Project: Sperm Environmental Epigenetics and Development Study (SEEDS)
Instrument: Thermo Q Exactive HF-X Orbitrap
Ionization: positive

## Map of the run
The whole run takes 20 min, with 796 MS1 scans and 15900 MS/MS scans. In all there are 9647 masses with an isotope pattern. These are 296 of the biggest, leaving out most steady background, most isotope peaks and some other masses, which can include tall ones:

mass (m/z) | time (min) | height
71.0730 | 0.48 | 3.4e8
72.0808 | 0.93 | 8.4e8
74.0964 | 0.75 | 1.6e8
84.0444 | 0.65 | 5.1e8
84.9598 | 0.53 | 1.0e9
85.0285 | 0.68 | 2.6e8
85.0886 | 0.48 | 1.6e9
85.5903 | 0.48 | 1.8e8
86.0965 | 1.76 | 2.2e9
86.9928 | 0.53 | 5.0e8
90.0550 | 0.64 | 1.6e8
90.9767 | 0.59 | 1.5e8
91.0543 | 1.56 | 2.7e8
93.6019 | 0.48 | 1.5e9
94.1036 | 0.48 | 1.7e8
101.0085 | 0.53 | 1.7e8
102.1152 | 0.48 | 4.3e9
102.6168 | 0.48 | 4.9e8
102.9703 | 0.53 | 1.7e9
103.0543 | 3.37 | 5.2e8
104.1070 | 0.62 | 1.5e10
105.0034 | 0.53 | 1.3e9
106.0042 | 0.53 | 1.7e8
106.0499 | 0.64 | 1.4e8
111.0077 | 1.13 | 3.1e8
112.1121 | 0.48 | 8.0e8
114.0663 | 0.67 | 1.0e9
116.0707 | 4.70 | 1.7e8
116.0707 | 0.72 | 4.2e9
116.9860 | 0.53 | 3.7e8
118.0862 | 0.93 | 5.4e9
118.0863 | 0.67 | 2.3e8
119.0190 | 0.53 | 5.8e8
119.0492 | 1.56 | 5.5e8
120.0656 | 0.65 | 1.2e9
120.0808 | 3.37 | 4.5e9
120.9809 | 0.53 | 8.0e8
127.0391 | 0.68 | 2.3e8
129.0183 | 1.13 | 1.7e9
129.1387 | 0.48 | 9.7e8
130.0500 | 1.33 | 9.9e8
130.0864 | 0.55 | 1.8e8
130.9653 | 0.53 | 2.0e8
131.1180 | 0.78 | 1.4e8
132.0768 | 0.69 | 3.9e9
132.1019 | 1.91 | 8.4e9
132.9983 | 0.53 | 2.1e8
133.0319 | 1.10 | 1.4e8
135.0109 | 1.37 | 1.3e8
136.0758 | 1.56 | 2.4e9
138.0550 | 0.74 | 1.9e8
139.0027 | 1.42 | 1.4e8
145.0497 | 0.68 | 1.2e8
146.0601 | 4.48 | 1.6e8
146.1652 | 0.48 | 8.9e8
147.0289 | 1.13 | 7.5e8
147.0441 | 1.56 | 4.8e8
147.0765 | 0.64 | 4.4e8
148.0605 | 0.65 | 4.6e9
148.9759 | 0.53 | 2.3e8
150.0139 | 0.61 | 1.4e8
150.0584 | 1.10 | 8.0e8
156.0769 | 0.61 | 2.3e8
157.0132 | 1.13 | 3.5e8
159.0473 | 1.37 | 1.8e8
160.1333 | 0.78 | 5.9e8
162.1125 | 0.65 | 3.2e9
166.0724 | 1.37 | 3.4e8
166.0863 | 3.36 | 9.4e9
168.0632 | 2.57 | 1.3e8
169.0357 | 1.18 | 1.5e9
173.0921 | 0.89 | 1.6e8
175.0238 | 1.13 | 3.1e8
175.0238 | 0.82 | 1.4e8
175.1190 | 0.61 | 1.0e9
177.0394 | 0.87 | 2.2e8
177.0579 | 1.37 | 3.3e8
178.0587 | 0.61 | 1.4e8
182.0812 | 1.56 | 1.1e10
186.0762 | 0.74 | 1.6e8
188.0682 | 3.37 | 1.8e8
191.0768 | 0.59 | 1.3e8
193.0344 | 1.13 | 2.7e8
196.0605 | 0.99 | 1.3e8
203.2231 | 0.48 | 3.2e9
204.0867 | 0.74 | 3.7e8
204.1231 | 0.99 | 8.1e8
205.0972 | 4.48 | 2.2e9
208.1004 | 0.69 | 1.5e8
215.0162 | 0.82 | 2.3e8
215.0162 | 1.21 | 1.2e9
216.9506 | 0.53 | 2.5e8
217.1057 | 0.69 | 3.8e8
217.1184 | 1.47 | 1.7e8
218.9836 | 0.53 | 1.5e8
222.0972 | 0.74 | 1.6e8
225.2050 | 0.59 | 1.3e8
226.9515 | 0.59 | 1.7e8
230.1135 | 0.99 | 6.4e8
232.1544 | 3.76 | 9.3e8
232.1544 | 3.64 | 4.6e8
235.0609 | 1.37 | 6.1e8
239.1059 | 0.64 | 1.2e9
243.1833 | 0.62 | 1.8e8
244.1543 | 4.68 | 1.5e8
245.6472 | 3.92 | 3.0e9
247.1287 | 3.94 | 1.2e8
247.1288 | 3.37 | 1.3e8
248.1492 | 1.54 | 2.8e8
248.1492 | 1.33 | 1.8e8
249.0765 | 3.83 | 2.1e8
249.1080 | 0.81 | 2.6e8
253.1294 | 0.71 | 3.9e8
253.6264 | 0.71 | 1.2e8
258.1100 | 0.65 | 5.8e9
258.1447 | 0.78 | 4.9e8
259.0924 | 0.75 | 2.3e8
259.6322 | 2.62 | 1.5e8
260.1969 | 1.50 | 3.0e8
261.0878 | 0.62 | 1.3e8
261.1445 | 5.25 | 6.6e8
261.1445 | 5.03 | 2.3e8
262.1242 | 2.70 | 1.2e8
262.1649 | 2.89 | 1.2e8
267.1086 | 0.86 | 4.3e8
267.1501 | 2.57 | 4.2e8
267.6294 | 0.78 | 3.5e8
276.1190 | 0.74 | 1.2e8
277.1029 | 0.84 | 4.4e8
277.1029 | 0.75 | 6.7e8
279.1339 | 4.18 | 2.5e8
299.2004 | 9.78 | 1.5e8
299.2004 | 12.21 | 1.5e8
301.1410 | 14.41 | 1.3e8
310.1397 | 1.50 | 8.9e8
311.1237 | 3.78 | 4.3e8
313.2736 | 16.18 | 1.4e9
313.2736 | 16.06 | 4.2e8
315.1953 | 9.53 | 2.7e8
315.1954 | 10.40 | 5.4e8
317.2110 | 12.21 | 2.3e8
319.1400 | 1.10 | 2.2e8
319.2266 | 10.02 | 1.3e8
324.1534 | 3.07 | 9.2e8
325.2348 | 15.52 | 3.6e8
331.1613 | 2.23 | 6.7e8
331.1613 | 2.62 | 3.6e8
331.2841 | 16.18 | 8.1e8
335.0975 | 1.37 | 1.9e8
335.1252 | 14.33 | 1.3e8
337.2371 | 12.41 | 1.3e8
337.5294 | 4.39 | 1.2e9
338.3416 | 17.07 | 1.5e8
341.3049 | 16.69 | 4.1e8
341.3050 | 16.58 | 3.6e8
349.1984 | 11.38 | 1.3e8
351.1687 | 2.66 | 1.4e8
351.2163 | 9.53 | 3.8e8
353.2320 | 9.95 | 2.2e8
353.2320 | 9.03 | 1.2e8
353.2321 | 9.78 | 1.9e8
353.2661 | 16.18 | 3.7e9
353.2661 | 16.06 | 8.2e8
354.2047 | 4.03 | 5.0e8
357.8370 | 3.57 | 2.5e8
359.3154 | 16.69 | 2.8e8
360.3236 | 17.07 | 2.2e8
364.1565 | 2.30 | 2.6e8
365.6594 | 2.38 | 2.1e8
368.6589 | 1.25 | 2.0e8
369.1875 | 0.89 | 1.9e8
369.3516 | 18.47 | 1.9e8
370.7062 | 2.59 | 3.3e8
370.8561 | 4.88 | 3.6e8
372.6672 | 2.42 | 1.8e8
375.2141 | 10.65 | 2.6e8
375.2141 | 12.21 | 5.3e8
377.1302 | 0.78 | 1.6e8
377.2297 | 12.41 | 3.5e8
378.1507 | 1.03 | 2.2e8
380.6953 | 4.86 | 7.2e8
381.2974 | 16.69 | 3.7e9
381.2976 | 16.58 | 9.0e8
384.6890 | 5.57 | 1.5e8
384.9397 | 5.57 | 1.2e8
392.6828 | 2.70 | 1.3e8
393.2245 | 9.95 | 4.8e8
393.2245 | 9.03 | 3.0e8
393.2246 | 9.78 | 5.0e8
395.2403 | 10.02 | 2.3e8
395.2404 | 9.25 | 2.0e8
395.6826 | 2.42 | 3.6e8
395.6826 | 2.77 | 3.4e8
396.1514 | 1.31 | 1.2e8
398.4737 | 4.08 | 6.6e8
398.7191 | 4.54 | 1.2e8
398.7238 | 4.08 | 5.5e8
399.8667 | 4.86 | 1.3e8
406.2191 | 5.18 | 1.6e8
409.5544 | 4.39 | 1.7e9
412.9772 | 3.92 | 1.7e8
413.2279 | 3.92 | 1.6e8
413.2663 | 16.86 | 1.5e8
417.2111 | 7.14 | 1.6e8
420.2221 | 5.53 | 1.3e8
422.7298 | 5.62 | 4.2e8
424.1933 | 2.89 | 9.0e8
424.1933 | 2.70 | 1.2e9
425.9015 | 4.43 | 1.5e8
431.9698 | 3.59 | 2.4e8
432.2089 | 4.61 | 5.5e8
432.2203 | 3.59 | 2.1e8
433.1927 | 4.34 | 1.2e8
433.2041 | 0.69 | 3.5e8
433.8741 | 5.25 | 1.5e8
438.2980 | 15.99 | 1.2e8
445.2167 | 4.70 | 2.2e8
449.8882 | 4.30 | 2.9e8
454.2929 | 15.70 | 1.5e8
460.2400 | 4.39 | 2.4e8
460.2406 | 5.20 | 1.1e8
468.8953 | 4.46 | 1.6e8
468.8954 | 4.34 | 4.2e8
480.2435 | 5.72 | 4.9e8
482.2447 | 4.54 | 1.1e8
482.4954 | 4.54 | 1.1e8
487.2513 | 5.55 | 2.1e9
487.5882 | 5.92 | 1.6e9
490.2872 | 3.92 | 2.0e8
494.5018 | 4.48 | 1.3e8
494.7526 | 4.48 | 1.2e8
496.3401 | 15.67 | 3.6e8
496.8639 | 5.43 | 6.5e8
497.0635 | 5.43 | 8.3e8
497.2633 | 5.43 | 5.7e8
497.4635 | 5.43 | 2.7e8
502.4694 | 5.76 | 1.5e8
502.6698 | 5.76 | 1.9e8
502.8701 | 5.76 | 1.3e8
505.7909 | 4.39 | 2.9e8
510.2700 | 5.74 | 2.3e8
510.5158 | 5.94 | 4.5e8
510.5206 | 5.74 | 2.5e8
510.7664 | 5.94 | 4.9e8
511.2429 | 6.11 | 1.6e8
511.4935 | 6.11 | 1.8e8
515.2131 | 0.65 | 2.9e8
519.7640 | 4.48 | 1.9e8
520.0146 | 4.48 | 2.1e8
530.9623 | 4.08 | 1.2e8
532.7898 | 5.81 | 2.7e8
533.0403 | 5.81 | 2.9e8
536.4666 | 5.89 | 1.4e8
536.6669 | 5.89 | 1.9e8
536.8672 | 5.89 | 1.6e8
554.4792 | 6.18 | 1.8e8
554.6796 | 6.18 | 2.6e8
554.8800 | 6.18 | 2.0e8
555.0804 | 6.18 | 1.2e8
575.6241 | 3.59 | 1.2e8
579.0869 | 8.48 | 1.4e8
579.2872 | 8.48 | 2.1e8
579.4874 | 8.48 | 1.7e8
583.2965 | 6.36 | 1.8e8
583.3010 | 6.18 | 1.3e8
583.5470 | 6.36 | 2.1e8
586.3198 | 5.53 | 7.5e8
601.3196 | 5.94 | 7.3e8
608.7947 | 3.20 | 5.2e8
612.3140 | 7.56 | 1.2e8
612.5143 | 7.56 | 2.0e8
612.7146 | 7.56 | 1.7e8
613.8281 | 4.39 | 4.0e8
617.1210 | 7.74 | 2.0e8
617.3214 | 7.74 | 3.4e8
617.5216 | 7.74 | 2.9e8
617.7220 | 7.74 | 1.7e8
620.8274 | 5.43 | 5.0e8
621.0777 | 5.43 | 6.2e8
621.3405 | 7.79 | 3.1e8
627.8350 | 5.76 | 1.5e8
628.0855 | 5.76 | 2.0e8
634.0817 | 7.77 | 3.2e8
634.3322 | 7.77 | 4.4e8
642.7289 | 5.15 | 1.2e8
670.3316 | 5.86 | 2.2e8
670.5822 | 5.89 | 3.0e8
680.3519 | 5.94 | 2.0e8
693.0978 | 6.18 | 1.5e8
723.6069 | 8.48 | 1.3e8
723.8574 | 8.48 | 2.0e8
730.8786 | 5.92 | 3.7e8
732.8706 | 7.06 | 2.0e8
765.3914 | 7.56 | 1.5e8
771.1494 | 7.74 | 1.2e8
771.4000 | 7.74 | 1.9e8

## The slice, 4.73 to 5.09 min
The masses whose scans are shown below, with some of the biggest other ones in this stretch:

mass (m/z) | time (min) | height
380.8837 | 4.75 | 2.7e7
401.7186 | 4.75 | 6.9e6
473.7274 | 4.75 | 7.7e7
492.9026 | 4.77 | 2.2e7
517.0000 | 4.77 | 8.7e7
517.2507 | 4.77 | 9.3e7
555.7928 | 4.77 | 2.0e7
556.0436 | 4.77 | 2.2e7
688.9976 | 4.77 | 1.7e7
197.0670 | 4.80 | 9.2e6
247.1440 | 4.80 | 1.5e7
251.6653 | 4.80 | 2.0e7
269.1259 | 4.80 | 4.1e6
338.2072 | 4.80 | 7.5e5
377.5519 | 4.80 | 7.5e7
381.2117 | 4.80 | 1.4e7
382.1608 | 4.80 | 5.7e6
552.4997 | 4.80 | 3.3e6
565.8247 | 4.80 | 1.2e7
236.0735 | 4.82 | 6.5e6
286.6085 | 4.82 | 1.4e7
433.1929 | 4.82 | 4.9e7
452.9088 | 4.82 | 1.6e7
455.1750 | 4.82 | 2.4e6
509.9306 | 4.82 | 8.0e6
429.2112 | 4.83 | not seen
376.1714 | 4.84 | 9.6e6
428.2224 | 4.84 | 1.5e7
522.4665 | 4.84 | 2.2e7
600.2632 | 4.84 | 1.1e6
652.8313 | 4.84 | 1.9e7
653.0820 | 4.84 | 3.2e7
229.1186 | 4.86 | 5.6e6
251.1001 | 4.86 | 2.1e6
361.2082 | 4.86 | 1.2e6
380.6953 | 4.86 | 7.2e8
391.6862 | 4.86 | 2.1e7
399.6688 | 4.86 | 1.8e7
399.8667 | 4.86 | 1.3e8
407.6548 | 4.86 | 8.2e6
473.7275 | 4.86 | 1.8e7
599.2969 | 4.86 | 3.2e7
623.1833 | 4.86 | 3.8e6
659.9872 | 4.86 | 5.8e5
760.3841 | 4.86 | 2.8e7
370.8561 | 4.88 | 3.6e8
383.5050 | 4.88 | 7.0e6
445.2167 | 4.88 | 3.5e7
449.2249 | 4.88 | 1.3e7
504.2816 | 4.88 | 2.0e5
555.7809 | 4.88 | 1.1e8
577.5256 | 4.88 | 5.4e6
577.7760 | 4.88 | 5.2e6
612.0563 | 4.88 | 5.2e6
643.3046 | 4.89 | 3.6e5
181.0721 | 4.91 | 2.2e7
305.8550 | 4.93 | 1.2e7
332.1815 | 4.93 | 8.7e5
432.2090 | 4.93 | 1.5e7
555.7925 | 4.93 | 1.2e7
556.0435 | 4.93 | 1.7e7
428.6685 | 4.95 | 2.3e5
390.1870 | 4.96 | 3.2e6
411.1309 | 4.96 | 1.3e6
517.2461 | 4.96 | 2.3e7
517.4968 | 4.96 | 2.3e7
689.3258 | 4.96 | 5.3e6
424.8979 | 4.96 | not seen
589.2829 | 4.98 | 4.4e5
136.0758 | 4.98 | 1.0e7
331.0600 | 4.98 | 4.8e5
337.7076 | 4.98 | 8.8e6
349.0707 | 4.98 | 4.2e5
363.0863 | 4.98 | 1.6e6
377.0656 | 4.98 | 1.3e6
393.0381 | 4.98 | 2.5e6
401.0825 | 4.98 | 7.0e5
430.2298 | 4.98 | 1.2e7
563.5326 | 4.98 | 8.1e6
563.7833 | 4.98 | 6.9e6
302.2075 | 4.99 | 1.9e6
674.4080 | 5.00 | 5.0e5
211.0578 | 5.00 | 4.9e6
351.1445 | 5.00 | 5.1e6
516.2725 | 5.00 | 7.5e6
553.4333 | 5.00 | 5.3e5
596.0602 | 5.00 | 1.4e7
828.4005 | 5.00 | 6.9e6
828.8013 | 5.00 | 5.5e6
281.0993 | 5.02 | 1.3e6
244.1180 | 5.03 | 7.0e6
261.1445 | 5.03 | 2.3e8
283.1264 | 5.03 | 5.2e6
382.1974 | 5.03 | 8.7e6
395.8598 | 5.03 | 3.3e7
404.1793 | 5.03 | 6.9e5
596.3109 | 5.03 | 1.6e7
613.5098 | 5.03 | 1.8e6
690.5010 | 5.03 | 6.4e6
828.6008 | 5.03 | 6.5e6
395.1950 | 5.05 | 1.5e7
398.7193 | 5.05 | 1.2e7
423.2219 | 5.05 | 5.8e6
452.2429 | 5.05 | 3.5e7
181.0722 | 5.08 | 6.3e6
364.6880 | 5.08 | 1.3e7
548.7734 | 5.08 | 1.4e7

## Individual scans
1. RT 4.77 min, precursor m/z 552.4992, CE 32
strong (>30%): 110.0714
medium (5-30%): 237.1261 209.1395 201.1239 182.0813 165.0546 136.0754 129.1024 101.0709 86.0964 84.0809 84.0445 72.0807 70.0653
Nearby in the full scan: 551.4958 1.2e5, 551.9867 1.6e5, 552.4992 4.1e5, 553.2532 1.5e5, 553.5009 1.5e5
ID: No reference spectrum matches. Formula: undetermined. Low-mass fragments fit 129.1024 C6H13N2O+, 110.0714 C5H8N3+, 101.0709 C4H9N2O+, 86.0964 C5H12N+, 84.0809 C5H10N+, 84.0445 C4H6NO+, 72.0807 C4H10N+, 70.0653 C4H8N+. Often a marker: 110.0714 (histidine immonium), 84.0445 (glutamate or glutamine fragment); isomers are possible.

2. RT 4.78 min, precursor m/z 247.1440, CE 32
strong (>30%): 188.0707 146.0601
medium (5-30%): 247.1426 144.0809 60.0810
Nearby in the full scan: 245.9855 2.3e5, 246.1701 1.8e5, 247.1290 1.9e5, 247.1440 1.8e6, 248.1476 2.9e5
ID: Neutral formula C14H18N2O2 ([M+H]+); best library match Hypaphorine, SMILES C[N+](C)(C)C(Cc1c[nH]c2ccccc12)C(=O)[O-]. (Carboxylic acids and derivatives).
Peak formulas, by exact mass:
  60.0810 = C3H10N+ protonated trimethylamine
  144.0809 = C10H10N+ loss of C4H9NO2
  146.0601 = C9H8NO+ loss of C5H11NO
  188.0707 = C11H10NO2+ loss of C3H9N
  247.1426 = C14H19N2O2+ (precursor)

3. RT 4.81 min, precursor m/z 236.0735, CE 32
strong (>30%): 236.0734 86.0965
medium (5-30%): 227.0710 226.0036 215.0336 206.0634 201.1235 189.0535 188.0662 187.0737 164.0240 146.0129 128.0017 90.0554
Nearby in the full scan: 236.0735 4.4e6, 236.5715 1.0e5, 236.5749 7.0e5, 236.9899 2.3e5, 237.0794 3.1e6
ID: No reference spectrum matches. Formula: undetermined. Losses from the precursor: CH2O to 206.0634. Low-mass fragments fit 90.0554 C3H8NO2+.

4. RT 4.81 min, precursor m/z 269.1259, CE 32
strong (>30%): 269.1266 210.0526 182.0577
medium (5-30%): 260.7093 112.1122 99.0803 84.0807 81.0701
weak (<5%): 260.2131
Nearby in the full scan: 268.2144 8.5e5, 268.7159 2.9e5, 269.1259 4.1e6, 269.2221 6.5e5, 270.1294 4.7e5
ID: Appears at about the same time as scan 2, and together they fit one molecule, C14H18N2O2, as [M+H]+ there and [M+Na]+ here. [M+Na]+ of C14H18N2O2; probably Hypaphorine, C[N+](C)(C)C(Cc1c[nH]c2ccccc12)C(=O)O or a near isomer. (p = 0.75).
Candidates, with the chance of each:
  Hypaphorine, C[N+](C)(C)C(Cc1c[nH]c2ccccc12)C(=O)O as [M+Na]+: 41%
  3-(1H-indol-3-yl)-2-(propylamino)propanoic acid, CCCNC(Cc1c[nH]c2ccccc12)C(=O)O as [M+Na]+: 22%
  3-(1H-indol-3-yl)-2-(propan-2-ylamino)propanoic acid, CC(C)NC(Cc1c[nH]c2ccccc12)C(=O)O as [M+Na]+: 5%
  not listed: 32%
Peak formulas, by exact mass:
  81.0701 = C6H9+ loss of C8H9N2NaO2
  84.0807 = C5H10N+ loss of C9H8NNaO2
  99.0803 = C6H11O+ loss of C8H7N2NaO
  112.1122 = C7H14N+ loss of C7H4NNaO2
  182.0577 = C10H9NNaO+ loss of C4H9NO
  210.0526 = C11H9NNaO2+ loss of C3H9N
  269.1266 = C14H18N2NaO2+ (precursor)

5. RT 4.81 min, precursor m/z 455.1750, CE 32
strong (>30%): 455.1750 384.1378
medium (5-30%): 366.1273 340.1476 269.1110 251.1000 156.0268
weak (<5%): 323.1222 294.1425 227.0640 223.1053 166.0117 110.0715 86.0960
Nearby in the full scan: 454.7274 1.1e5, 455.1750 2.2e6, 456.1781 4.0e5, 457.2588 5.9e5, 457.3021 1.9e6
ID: Best ion formula, uncertain: C17H28N4NaO9+. (p = 0.51).
Peak formulas, by exact mass:
  110.0715 = C5H8N3+
  156.0268 = C4H7NNaO4+
  166.0117 = C5H5NNaO4+
  223.1053 = C9H16N2NaO3+
  227.0640 = C7H12N2NaO5+
  251.1000 = C10H16N2NaO4+
  269.1110 = C10H18N2NaO5+ loss of C7H10N2O4
  294.1425 = C12H21N3NaO4+ loss of C5H7NO5
  323.1222 = C13H20N2NaO6+ loss of C4H8N2O3
  340.1476 = C13H23N3NaO6+ loss of C4H5NO3
  366.1273 = C14H21N3NaO7+ loss of C3H7NO2
  384.1378 = C14H23N3NaO8+ loss of C3H5NO
  455.1750 = C17H28N4NaO9+ (precursor)

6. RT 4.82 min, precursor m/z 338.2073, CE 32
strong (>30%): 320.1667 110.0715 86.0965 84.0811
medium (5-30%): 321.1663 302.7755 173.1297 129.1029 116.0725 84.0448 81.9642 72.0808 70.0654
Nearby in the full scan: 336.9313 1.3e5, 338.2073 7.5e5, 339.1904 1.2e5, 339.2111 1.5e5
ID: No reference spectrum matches. Formula: undetermined. Low-mass fragments fit 129.1029 C6H13N2O+, 110.0715 C5H8N3+, 86.0965 C5H12N+, 84.0811 C5H10N+, 84.0448 C4H6NO+, 72.0808 C4H10N+, 70.0654 C4H8N+. Often a marker: 110.0715 (histidine immonium), 86.0965 (leucine or isoleucine immonium), 84.0811 (lysine or pipecolate immonium); isomers are possible.

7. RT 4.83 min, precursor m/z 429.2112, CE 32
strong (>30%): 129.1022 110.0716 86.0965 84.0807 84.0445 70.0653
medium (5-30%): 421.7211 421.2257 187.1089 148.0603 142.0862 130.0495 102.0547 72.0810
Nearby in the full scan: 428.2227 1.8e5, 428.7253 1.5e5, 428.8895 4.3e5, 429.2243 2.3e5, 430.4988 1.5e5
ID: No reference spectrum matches. Formula: undetermined. Low-mass fragments fit 142.0862 C7H12NO2+, 130.0495 C5H8NO3+, 129.1022 C6H13N2O+, 110.0716 C5H8N3+, 102.0547 C4H8NO2+, 86.0965 C5H12N+, 84.0807 C5H10N+, 84.0445 C4H6NO+, 72.0810 C4H10N+, 70.0653 C4H8N+. Often a marker: 110.0716 (histidine immonium), 86.0965 (leucine or isoleucine immonium), 84.0807 (lysine or pipecolate immonium); isomers are possible.

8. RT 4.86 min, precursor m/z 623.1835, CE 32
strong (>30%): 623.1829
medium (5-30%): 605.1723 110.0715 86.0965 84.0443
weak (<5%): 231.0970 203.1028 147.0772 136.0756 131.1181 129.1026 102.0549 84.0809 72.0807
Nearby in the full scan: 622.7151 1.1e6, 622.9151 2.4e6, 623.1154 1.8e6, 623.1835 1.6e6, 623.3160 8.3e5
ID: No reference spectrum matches. Formula: undetermined. Losses from the precursor: H2O to 605.1723. Low-mass fragments fit 136.0756 C8H10NO+, 131.1181 C6H15N2O+, 129.1026 C6H13N2O+, 110.0715 C5H8N3+, 102.0549 C4H8NO2+, 86.0965 C5H12N+, 84.0809 C5H10N+, 84.0443 C4H6NO+, 72.0807 C4H10N+. Often a marker: 110.0715 (histidine immonium), 86.0965 (leucine or isoleucine immonium), 84.0809 (lysine or pipecolate immonium); isomers are possible. The spectrum may be mixed.

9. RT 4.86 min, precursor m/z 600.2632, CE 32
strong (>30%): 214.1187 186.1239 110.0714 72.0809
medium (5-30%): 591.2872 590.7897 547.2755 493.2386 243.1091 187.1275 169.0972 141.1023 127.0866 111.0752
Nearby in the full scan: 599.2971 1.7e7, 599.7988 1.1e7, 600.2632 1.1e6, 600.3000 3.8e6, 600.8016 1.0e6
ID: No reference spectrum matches. Formula: undetermined. Low-mass fragments fit 169.0972 C8H13N2O2+, 141.1023 C7H13N2O+, 127.0866 C6H11N2O+, 110.0714 C5H8N3+, 72.0809 C4H10N+. Often a marker: 110.0714 (histidine immonium); isomers are possible. The spectrum may be mixed.

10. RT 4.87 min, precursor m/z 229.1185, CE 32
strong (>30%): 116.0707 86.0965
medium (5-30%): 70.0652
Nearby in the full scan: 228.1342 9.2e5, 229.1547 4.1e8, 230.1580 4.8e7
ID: Best ion formula, uncertain: C10H17N2O4+. (p = 0.59) Likely class: Carboxylic acids and derivatives. Possibly formed in the source. The spectrum may be mixed.
Peak formulas, by exact mass:
  70.0652 = C4H8N+ loss of C6H9NO4
  86.0965 = C5H12N+ loss of C5H5NO4
  116.0707 = C5H10NO2+ loss of C5H7NO2

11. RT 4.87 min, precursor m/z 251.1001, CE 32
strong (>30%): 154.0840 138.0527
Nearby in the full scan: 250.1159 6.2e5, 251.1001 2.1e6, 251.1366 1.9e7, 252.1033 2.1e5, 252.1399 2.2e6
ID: Likely formula C10H16N2O4 ([M+Na]+, ion C10H16N2NaO4+). (p = 0.77) Likely class: Carboxylic acids and derivatives. A better scan would help confirm this. The spectrum may be mixed.
Peak formulas, by exact mass:
  138.0527 = C5H9NNaO2+ loss of C5H7NO2
  154.0840 = C6H13NNaO2+ loss of C4H3NO2

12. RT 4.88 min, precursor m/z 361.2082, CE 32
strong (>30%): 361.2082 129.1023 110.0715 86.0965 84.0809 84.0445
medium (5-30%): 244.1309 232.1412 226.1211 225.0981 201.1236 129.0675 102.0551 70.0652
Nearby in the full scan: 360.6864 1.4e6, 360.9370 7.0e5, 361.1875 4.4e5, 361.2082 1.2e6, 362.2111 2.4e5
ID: Best ion formula, uncertain: C15H29N4O6+. This ion alone may not settle the call. (p = 0.69) The spectrum may be mixed.
Peak formulas, by exact mass:
  70.0652 = C4H8N+
  84.0445 = C4H6NO+
  84.0809 = C5H10N+
  86.0965 = C5H12N+
  102.0551 = C4H8NO2+
  110.0715 = C5H8N3+
  129.1023 = C6H13N2O+
  201.1236 = C9H17N2O3+ loss of C6H12N2O3
  361.2082 = C15H29N4O6+ (precursor)

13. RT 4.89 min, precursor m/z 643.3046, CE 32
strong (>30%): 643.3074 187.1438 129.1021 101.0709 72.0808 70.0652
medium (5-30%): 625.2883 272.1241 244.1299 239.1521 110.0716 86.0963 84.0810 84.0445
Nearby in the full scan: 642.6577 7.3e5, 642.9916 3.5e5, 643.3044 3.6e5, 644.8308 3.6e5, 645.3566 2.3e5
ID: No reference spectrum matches. Formula: undetermined. Low-mass fragments fit 129.1021 C6H13N2O+, 110.0716 C5H8N3+, 101.0709 C4H9N2O+, 86.0963 C5H12N+, 84.0810 C5H10N+, 84.0445 C4H6NO+, 72.0808 C4H10N+, 70.0652 C4H8N+. Often a marker: 110.0716 (histidine immonium), 86.0963 (leucine or isoleucine immonium), 84.0810 (lysine or pipecolate immonium); isomers are possible. The spectrum may be mixed.

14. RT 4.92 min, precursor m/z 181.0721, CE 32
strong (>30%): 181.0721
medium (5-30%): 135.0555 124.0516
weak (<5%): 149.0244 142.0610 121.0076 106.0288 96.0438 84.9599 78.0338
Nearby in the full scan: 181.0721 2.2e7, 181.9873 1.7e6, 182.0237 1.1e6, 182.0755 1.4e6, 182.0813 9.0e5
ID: Ion formula C7H9N4O2+; adduct and structure open.

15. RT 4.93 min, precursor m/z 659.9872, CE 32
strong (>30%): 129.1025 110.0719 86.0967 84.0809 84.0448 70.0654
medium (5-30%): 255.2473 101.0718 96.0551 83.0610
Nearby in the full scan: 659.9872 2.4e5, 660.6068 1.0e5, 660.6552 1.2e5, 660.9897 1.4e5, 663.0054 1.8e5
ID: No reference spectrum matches. Formula: undetermined. Low-mass fragments fit 129.1025 C6H13N2O+, 96.0551 C4H6N3+, 86.0967 C5H12N+, 84.0809 C5H10N+, 84.0448 C4H6NO+, 83.0610 C4H7N2+, 70.0654 C4H8N+. Often a marker: 86.0967 (leucine or isoleucine immonium), 84.0809 (lysine or pipecolate immonium), 84.0448 (glutamate or glutamine fragment); isomers are possible.

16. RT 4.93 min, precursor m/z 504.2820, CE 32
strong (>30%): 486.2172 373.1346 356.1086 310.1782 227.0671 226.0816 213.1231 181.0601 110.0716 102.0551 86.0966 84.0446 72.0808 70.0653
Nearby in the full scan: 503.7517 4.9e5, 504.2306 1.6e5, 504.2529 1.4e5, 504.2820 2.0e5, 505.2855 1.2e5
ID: [M+H]+ of C25H37N5O6; probably O=C(O)C1CCCN1C(=O)C1CCCN1C(=O)C1CCCN1C(=O)C1CCCN1C(=O)C1CCCN1 or a near isomer. A better scan would help confirm this. (p = 0.72) The spectrum may be mixed.
Peak formulas, by exact mass:
  70.0653 = C4H8N+
  72.0808 = C4H10N+
  84.0446 = C4H6NO+
  86.0966 = C5H12N+
  102.0551 = C4H8NO2+
  110.0716 = C5H8N3+
  181.0601 = C8H9N2O3+
  213.1231 = C10H17N2O3+
  226.0816 = C9H12N3O4+
  227.0671 = C9H11N2O5+

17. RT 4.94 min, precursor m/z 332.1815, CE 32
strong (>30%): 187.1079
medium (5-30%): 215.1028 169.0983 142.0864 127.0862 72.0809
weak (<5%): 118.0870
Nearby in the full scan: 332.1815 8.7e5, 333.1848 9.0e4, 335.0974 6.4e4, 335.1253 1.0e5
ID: [M+H]+ of C14H25N3O6; a weak lead is Asp-Val-Val, CC(C)C(NC(=O)C(NC(=O)C(N)CC(=O)O)C(C)C)C(=O)O or something close to it. (p = 0.63).
Peak formulas, by exact mass:
  72.0809 = C4H10N+
  118.0870 = C5H12NO2+
  127.0862 = C6H11N2O+
  142.0864 = C7H12NO2+ loss of C7H14N2O4
  169.0983 = C8H13N2O2+ loss of C6H13NO4
  187.1079 = C8H15N2O3+ loss of C6H11NO3
  215.1028 = C9H15N2O4+ loss of C5H11NO2

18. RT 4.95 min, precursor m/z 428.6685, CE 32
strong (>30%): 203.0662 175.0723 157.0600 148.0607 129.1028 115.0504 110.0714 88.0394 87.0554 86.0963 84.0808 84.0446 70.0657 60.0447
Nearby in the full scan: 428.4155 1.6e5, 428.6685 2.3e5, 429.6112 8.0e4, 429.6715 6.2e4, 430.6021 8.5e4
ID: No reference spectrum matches. Formula: undetermined. Low-mass fragments fit 148.0607 C5H10NO4+, 129.1028 C6H13N2O+, 115.0504 C4H7N2O2+, 110.0714 C5H8N3+, 88.0394 C3H6NO2+, 87.0554 C3H7N2O+, 86.0963 C5H12N+, 84.0808 C5H10N+, 84.0446 C4H6NO+, 70.0657 C4H8N+, 60.0447 C2H6NO+. Often a marker: 110.0714 (histidine immonium), 86.0963 (leucine or isoleucine immonium), 84.0808 (lysine or pipecolate immonium); isomers are possible.

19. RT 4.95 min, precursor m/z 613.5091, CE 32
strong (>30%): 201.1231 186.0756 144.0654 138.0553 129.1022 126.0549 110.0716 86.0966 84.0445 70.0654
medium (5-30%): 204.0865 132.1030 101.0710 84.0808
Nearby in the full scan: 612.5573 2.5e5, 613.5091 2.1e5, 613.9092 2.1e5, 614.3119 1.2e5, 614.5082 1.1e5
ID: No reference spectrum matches. Formula: undetermined. Low-mass fragments fit 144.0654 C6H10NO3+, 138.0553 C7H8NO2+, 129.1022 C6H13N2O+, 126.0549 C6H8NO2+, 110.0716 C5H8N3+, 101.0710 C4H9N2O+, 86.0966 C5H12N+, 84.0808 C5H10N+, 84.0445 C4H6NO+, 70.0654 C4H8N+. Often a marker: 110.0716 (histidine immonium), 86.0966 (leucine or isoleucine immonium), 84.0808 (lysine or pipecolate immonium); isomers are possible. The spectrum may be mixed.

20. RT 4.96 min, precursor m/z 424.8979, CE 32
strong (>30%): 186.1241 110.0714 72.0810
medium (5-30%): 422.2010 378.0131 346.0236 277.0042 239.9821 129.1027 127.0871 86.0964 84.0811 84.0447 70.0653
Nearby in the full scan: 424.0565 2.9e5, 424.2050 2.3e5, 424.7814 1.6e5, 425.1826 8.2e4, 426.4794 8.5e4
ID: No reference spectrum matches. Formula: undetermined. Low-mass fragments fit 129.1027 C6H13N2O+, 127.0871 C6H11N2O+, 110.0714 C5H8N3+, 86.0964 C5H12N+, 84.0811 C5H10N+, 84.0447 C4H6NO+, 72.0810 C4H10N+, 70.0653 C4H8N+. Often a marker: 110.0714 (histidine immonium), 86.0964 (leucine or isoleucine immonium), 84.0811 (lysine or pipecolate immonium); isomers are possible.

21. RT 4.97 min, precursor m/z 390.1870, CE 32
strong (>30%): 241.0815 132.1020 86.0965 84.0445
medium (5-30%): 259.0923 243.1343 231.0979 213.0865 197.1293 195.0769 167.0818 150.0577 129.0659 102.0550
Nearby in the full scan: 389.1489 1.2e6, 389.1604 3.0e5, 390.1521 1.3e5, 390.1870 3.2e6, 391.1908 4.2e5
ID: [M+H]+ of C16H27N3O8; a weak lead is Glu-Glu-Leu, CC(C)CC(NC(=O)C(CCC(=O)O)NC(=O)C(N)CCC(=O)O)C(=O)O or something close to it. (p = 0.52). Likely class: Polypeptides.
Candidates for C16H27N3O8 [M+H]+, with the chance of each:
  Glu-Glu-Leu, CC(C)CC(NC(=O)C(CCC(=O)O)NC(=O)C(N)CCC(=O)O)C(=O)O: 34%
  Glu-Glu-Ile, CCC(C)C(NC(=O)C(CCC(=O)O)NC(=O)C(N)CCC(=O)O)C(=O)O: 10%
  not listed: 56%
Peak formulas, by exact mass:
  84.0445 = C4H6NO+
  86.0965 = C5H12N+
  102.0550 = C4H8NO2+
  129.0659 = C5H9N2O2+
  132.1020 = C6H14NO2+
  167.0818 = C8H11N2O2+
  195.0769 = C9H11N2O3+ loss of C7H17NO5
  197.1293 = C10H17N2O2+ loss of C6H11NO6
  213.0865 = C9H13N2O4+ loss of C7H15NO4
  231.0979 = C9H15N2O5+ loss of C7H13NO3
  241.0815 = C10H13N2O5+ loss of C6H15NO3
  243.1343 = C11H19N2O4+ loss of C5H9NO4
  259.0923 = C10H15N2O6+ loss of C6H13NO2

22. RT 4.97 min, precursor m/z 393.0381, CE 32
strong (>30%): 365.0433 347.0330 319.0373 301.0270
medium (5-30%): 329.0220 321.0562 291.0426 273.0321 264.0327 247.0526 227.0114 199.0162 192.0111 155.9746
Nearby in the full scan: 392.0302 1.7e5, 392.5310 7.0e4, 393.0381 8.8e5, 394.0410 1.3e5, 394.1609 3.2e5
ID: Probably not a sample metabolite as such: iron adduct ion, FeC15H17N2O7+. (p = 0.77)

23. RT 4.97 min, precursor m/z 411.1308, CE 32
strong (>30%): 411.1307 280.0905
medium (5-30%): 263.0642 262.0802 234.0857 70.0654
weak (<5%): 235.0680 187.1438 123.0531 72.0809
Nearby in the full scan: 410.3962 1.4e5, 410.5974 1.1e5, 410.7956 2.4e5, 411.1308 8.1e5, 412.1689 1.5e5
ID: Best ion formula, uncertain: C15H24N4NaO6S+. (p = 0.64).
Candidates for C15H24N4O6S [M+Na]+, with the chance of each:
  CSCCC(NC(=O)C(CCC(N)=O)NC(=O)C1CCC(=O)N1)C(=O)O (in silico): 16%
  not listed: 84%
Peak formulas, by exact mass:
  70.0654 = C4H8N+
  72.0809 = C4H10N+
  123.0531 = C4H8N2NaO+
  234.0857 = C9H13N3NaO3+ loss of C6H11NO3S
  235.0680 = C6H11N4O6+ loss of C9H13NaS
  262.0802 = C10H13N3NaO4+ loss of C5H11NO2S
  263.0642 = C10H12N2NaO5+ loss of C5H12N2OS
  280.0905 = C10H15N3NaO5+ loss of C5H9NOS
  411.1307 = C15H24N4NaO6S+ (precursor)

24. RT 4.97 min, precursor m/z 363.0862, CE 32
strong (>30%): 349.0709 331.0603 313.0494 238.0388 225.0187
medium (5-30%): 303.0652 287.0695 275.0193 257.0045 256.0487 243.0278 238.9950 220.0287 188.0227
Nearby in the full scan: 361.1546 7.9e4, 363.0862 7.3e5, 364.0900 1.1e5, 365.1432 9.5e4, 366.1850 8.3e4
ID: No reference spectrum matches. Formula: undetermined. Losses from the precursor: CH4O to 331.0603, C2H4O2 to 303.0652.

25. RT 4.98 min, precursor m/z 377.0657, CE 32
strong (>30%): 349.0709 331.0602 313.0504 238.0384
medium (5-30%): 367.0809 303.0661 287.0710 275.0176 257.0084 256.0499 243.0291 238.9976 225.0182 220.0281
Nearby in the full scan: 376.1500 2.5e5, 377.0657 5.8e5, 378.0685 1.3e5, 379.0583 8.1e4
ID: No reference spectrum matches. Formula: undetermined. Losses from the precursor: CO to 349.0709, CH2O2 to 331.0602, CH2O2 + H2O to 313.0504, C2H2O3 to 303.0661.

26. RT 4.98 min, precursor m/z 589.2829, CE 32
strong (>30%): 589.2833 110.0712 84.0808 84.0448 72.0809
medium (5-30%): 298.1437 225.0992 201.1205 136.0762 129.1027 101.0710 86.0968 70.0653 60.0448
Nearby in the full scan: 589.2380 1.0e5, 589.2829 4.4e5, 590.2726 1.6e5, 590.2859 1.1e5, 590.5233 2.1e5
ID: Likely formula C24H40N6O11 ([M+H]+, ion C24H41N6O11+). (p = 0.93). Likely class: Carboxylic acids and derivatives. A better scan would help confirm this.
Peak formulas, by exact mass:
  60.0448 = C2H6NO+
  70.0653 = C4H8N+
  72.0809 = C4H10N+
  84.0448 = C4H6NO+
  84.0808 = C5H10N+
  86.0968 = C5H12N+
  101.0710 = C4H9N2O+
  110.0712 = C5H8N3+
  129.1027 = C6H13N2O+
  136.0762 = C8H10NO+
  225.0992 = C9H13N4O3+
  298.1437 = C18H20NO3+
  589.2833 = C24H41N6O11+ (precursor)

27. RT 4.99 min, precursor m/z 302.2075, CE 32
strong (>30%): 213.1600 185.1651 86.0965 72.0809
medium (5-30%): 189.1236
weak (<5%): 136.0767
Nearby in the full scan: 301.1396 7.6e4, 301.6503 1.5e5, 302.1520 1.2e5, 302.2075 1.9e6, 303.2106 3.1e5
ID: [M+H]+ of C14H27N3O4; a weak lead is Ile-Val-Ala, CCC(C)C(N)C(=O)NC(C(=O)NC(C)C(=O)O)C(C)C or something close to it. (p = 0.51).
Candidates for C14H27N3O4 [M+H]+, with the chance of each:
  Ile-Val-Ala, CCC(C)C(N)C(=O)NC(C(=O)NC(C)C(=O)O)C(C)C: 24%
  Val-Ile-Ala, CCC(C)C(NC(=O)C(N)C(C)C)C(=O)NC(C)C(=O)O: 4%
  Leu-Val-Ala, CC(C)CC(N)C(=O)NC(C(=O)NC(C)C(=O)O)C(C)C: 3%
  not listed: 69%
Peak formulas, by exact mass:
  72.0809 = C4H10N+
  86.0965 = C5H12N+
  136.0767 = C8H10NO+
  185.1651 = C10H21N2O+ loss of C4H7NO3
  189.1236 = C8H17N2O3+ loss of C6H11NO
  213.1600 = C11H21N2O2+ loss of C3H7NO2

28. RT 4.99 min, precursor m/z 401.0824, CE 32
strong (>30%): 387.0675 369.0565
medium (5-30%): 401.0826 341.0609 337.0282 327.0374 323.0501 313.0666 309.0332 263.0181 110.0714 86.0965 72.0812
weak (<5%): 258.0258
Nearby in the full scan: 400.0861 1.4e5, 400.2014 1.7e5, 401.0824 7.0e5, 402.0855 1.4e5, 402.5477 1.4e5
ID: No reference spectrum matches. Formula: undetermined. Losses from the precursor: CH4O to 369.0565, C2H4O2 to 341.0609. Low-mass fragments fit 110.0714 C5H8N3+, 86.0965 C5H12N+, 72.0812 C4H10N+.

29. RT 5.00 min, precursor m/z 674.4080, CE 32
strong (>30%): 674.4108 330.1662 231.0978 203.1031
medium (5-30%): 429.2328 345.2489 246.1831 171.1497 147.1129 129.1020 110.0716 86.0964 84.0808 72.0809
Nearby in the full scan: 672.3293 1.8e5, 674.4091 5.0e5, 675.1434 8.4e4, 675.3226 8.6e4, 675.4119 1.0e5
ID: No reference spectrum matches. Formula: undetermined. Low-mass fragments fit 171.1497 C9H19N2O+, 147.1129 C6H15N2O2+, 129.1020 C6H13N2O+, 110.0716 C5H8N3+, 86.0964 C5H12N+, 84.0808 C5H10N+, 72.0809 C4H10N+. Often a marker: 110.0716 (histidine immonium); isomers are possible.

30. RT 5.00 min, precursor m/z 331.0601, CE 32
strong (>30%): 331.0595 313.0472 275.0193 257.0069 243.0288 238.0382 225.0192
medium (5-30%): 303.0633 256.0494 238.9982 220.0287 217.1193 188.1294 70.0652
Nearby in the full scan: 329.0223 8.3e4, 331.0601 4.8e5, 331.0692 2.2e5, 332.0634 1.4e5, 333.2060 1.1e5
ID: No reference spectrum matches. Formula: undetermined. Low-mass fragments fit 70.0652 C4H8N+. Often a marker: 70.0652 (proline immonium); isomers are possible.

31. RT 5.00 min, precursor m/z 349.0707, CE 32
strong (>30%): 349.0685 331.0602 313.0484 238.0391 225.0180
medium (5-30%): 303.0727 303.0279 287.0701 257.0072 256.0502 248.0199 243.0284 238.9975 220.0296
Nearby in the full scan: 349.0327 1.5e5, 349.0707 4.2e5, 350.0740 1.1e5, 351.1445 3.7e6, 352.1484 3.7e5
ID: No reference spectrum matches. Formula: undetermined. Losses from the precursor: H2O to 331.0602, C2H6O to 303.0279.

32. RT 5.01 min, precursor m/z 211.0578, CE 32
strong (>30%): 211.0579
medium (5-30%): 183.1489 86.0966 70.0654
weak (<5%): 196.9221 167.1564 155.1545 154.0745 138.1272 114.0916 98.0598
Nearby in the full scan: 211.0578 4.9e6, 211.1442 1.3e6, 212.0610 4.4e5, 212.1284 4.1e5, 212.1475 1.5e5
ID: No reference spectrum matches. Formula: undetermined.

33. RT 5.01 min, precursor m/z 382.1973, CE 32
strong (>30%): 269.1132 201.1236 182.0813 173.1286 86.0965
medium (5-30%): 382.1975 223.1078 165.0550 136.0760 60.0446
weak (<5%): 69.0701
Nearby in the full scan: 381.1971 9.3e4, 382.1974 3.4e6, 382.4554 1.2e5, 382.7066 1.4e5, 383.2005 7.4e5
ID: [M+H]+ of C18H27N3O6; a weak lead is Ile-Ser-Tyr, CCC(C)C(N)C(=O)NC(CO)C(=O)NC(Cc1ccc(O)cc1)C(=O)O or something close to it. (p = 0.54). Likely class: Polypeptides.
Peak formulas, by exact mass:
  60.0446 = C2H6NO+
  69.0701 = C5H9+
  86.0965 = C5H12N+
  136.0760 = C8H10NO+
  165.0550 = C9H9O3+
  173.1286 = C8H17N2O2+
  182.0813 = C9H12NO3+
  201.1236 = C9H17N2O3+ loss of C9H11NO3
  223.1078 = C11H15N2O3+ loss of C7H13NO3
  269.1132 = C12H17N2O5+ loss of C6H11NO
  382.1975 = C18H28N3O6+ (precursor)

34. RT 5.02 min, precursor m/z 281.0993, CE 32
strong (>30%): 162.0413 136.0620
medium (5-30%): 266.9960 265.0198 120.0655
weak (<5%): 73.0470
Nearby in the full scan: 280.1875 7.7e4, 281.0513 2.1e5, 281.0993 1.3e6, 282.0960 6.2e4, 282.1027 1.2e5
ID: Tentatively 3-hydroxy-2-(7H-purin-6-ylcarbamoylamino)butanoic acid, CC(O)C(NC(=O)Nc1ncnc2nc[nH]c12)C(=O)O (C10H12N6O4, [M+H]+). (p = 0.66).
Candidates for C10H12N6O4 [M+H]+, with the chance of each:
  3-hydroxy-2-(7H-purin-6-ylcarbamoylamino)butanoic acid, CC(O)C(NC(=O)Nc1ncnc2nc[nH]c12)C(=O)O: 66%
  not listed: 34%
Peak formulas, by exact mass:
  120.0655 = C4H10NO3+ loss of C6H3N5O
  136.0620 = C5H6N5+ loss of C5H7NO4
  162.0413 = C6H4N5O+ loss of C4H9NO3

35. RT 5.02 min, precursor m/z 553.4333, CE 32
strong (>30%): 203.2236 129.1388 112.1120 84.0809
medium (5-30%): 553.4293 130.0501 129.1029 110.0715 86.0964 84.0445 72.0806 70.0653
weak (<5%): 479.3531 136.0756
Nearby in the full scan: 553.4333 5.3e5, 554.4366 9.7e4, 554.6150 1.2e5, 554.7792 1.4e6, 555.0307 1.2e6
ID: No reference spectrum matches. Ranked ion formulas (unconfirmed): C30H57N4O5+ 0.10. Low-mass fragments fit 130.0501 C5H8NO3+, 129.1388 C7H17N2+, 129.1029 C6H13N2O+, 112.1120 C7H14N+, 110.0715 C5H8N3+, 86.0964 C5H12N+, 84.0809 C5H10N+, 84.0445 C4H6NO+, 72.0806 C4H10N+, 70.0653 C4H8N+. Often a marker: 110.0715 (histidine immonium), 84.0809 (lysine or pipecolate immonium); isomers are possible.

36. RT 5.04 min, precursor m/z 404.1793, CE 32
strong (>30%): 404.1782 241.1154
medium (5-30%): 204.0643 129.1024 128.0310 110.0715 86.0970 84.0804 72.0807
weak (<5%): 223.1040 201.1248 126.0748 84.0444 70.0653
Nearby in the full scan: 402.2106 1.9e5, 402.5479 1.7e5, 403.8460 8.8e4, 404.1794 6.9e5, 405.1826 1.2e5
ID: Comes out with scan 33, and together they fit one molecule, C18H27N3O6, as [M+H]+ there and [M+Na]+ here. Going by this scan only: [M+Na]+ of C18H27N3O6; a weak lead is Tyr-Leu-Ser, CC(C)CC(NC(=O)C(N)Cc1ccc(O)cc1)C(=O)NC(CO)C(=O)O or something close to it. (p = 0.50).
Peak formulas, by exact mass:
  70.0653 = C4H8N+
  72.0807 = C4H10N+
  84.0444 = C4H6NO+
  84.0804 = C5H10N+
  86.0970 = C5H12N+
  110.0715 = C5H8N3+
  128.0310 = C3H7NNaO3+
  129.1024 = C6H13N2O+
  201.1248 = C12H18NaO+
  241.1154 = C9H18N2NaO4+ loss of C9H9NO2
  404.1782 = C18H27N3NaO6+ (precursor)

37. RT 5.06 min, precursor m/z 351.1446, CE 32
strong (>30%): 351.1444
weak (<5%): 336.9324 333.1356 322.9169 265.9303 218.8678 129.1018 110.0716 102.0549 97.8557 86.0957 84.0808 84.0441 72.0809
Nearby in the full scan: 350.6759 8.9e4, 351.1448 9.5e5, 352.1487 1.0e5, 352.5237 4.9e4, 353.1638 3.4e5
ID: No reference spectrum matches. Ranked ion formulas (unconfirmed): C19H19N4O3+ 0.11. Low-mass fragments fit 110.0716 C5H8N3+, 102.0549 C4H8NO2+, 84.0808 C5H10N+, 84.0441 C4H6NO+, 72.0809 C4H10N+. Often a marker: 110.0716 (histidine immonium), 84.0808 (lysine or pipecolate immonium), 84.0441 (glutamate or glutamine fragment); isomers are possible.

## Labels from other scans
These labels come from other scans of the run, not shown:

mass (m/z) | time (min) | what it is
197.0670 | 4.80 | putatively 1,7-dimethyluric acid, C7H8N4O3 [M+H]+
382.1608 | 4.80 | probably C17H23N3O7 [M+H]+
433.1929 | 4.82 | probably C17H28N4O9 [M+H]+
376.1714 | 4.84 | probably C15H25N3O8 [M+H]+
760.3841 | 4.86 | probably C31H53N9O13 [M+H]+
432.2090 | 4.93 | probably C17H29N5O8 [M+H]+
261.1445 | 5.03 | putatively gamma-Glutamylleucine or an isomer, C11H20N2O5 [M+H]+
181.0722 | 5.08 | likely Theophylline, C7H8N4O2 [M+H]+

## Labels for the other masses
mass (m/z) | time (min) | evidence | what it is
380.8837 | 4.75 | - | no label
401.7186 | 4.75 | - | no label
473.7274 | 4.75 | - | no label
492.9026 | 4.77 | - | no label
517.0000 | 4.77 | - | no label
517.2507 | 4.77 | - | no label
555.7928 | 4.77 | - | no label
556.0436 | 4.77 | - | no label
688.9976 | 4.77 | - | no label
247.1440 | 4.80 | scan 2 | putatively Hypaphorine, C14H18N2O2 [M+H]+
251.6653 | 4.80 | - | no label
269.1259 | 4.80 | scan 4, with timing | probably [M+Na]+ of the molecule that gives 247.1440 (putatively Hypaphorine)
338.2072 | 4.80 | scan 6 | no label
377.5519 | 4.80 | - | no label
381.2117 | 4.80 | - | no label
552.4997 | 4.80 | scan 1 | no label
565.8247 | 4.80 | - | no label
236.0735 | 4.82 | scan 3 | no label
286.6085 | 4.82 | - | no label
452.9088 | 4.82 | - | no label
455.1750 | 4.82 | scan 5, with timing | probably [M+Na]+ of the molecule that gives 433.1929 (C17H28N4O9)
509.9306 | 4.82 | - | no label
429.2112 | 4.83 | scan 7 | no label
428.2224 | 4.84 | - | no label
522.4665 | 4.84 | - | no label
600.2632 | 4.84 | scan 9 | no label
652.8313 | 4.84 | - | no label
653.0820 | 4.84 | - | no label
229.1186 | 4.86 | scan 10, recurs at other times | tentatively C10H17N2O4+ (the spectrum may be mixed) (perhaps background, or a peak's tail)
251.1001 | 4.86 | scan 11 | probably C10H16N2O4 [M+Na]+ (the spectrum may be mixed)
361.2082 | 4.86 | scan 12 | tentatively C15H29N4O6+ (the spectrum may be mixed)
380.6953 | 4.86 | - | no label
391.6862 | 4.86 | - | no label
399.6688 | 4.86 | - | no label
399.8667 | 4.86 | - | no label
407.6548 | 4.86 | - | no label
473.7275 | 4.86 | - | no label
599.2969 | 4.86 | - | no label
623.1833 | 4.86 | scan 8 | no label
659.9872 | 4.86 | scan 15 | no label
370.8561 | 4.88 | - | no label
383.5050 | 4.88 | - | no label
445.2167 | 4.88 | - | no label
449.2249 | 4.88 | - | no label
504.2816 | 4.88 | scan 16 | likely O=C(O)C1CCCN1C(=O)C1CCCN1C(=O)C1CCCN1C(=O)C1CCCN1C(=O)C1CCCN1 or an isomer, C25H37N5O6 [M+H]+ (the spectrum may be mixed)
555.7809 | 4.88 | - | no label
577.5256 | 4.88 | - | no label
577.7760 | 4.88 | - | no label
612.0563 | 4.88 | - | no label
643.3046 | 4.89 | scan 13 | no label
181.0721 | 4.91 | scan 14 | probably C7H9N4O2+
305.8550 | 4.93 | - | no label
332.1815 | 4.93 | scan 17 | tentatively Asp-Val-Val or an isomer, C14H25N3O6 [M+H]+
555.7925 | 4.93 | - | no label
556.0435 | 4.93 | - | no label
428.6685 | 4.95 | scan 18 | no label
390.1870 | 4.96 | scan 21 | tentatively Glu-Glu-Leu or an isomer, C16H27N3O8 [M+H]+
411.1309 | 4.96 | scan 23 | tentatively C15H24N4NaO6S+
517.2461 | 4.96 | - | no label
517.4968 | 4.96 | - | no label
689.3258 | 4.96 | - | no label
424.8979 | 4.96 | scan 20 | no label
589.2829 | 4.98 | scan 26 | probably C24H40N6O11 [M+H]+
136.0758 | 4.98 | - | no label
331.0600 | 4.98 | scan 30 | no label
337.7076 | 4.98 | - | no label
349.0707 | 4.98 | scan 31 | no label
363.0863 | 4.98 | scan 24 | no label
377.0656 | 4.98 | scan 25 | no label
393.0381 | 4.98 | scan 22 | probably an iron adduct ion
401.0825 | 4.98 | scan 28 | no label
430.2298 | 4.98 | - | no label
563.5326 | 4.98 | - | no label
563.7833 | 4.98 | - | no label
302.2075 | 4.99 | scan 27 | tentatively Ile-Val-Ala or an isomer, C14H27N3O4 [M+H]+
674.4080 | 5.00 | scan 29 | no label
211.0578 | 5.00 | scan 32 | no label
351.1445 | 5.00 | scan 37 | no label
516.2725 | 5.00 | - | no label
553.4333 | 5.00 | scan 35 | no label
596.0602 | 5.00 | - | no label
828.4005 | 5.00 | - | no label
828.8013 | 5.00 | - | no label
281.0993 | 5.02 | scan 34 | tentatively 3-hydroxy-2-(7H-purin-6-ylcarbamoylamino)butanoic acid, C10H12N6O4 [M+H]+
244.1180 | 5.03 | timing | probably [M+H-NH3]+ of the molecule that gives 261.1445 (putatively gamma-Glutamylleucine or an isomer)
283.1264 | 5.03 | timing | probably [M+Na]+ of the molecule that gives 261.1445 (putatively gamma-Glutamylleucine or an isomer)
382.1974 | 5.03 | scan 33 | tentatively Ile-Ser-Tyr or an isomer, C18H27N3O6 [M+H]+
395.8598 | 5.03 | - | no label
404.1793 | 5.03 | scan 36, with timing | tentatively Tyr-Leu-Ser or an isomer, C18H27N3O6 [M+Na]+, though it may just be [M+Na]+ of the molecule that gives 382.1974 (tentatively Ile-Ser-Tyr or an isomer)
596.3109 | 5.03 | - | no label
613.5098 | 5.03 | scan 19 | no label
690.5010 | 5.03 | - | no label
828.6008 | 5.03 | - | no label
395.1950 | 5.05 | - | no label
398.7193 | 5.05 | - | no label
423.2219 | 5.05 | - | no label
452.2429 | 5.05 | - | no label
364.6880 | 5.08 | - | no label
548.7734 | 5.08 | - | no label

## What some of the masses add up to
- At 4.80 min, 2 masses probably come from one molecule, putatively Hypaphorine (C14H18N2O2): 247.1440 [M+H]+ and 269.1259 [M+Na]+.
- At 4.82 min, 2 masses probably come from one molecule, C17H28N4O9: 433.1929 [M+H]+ and 455.1750 [M+Na]+.
- At 5.03 min, 3 masses probably come from one molecule, putatively gamma-Glutamylleucine or an isomer (C11H20N2O5): 261.1445 [M+H]+, 283.1264 [M+Na]+ and 244.1180 [M+H-NH3]+.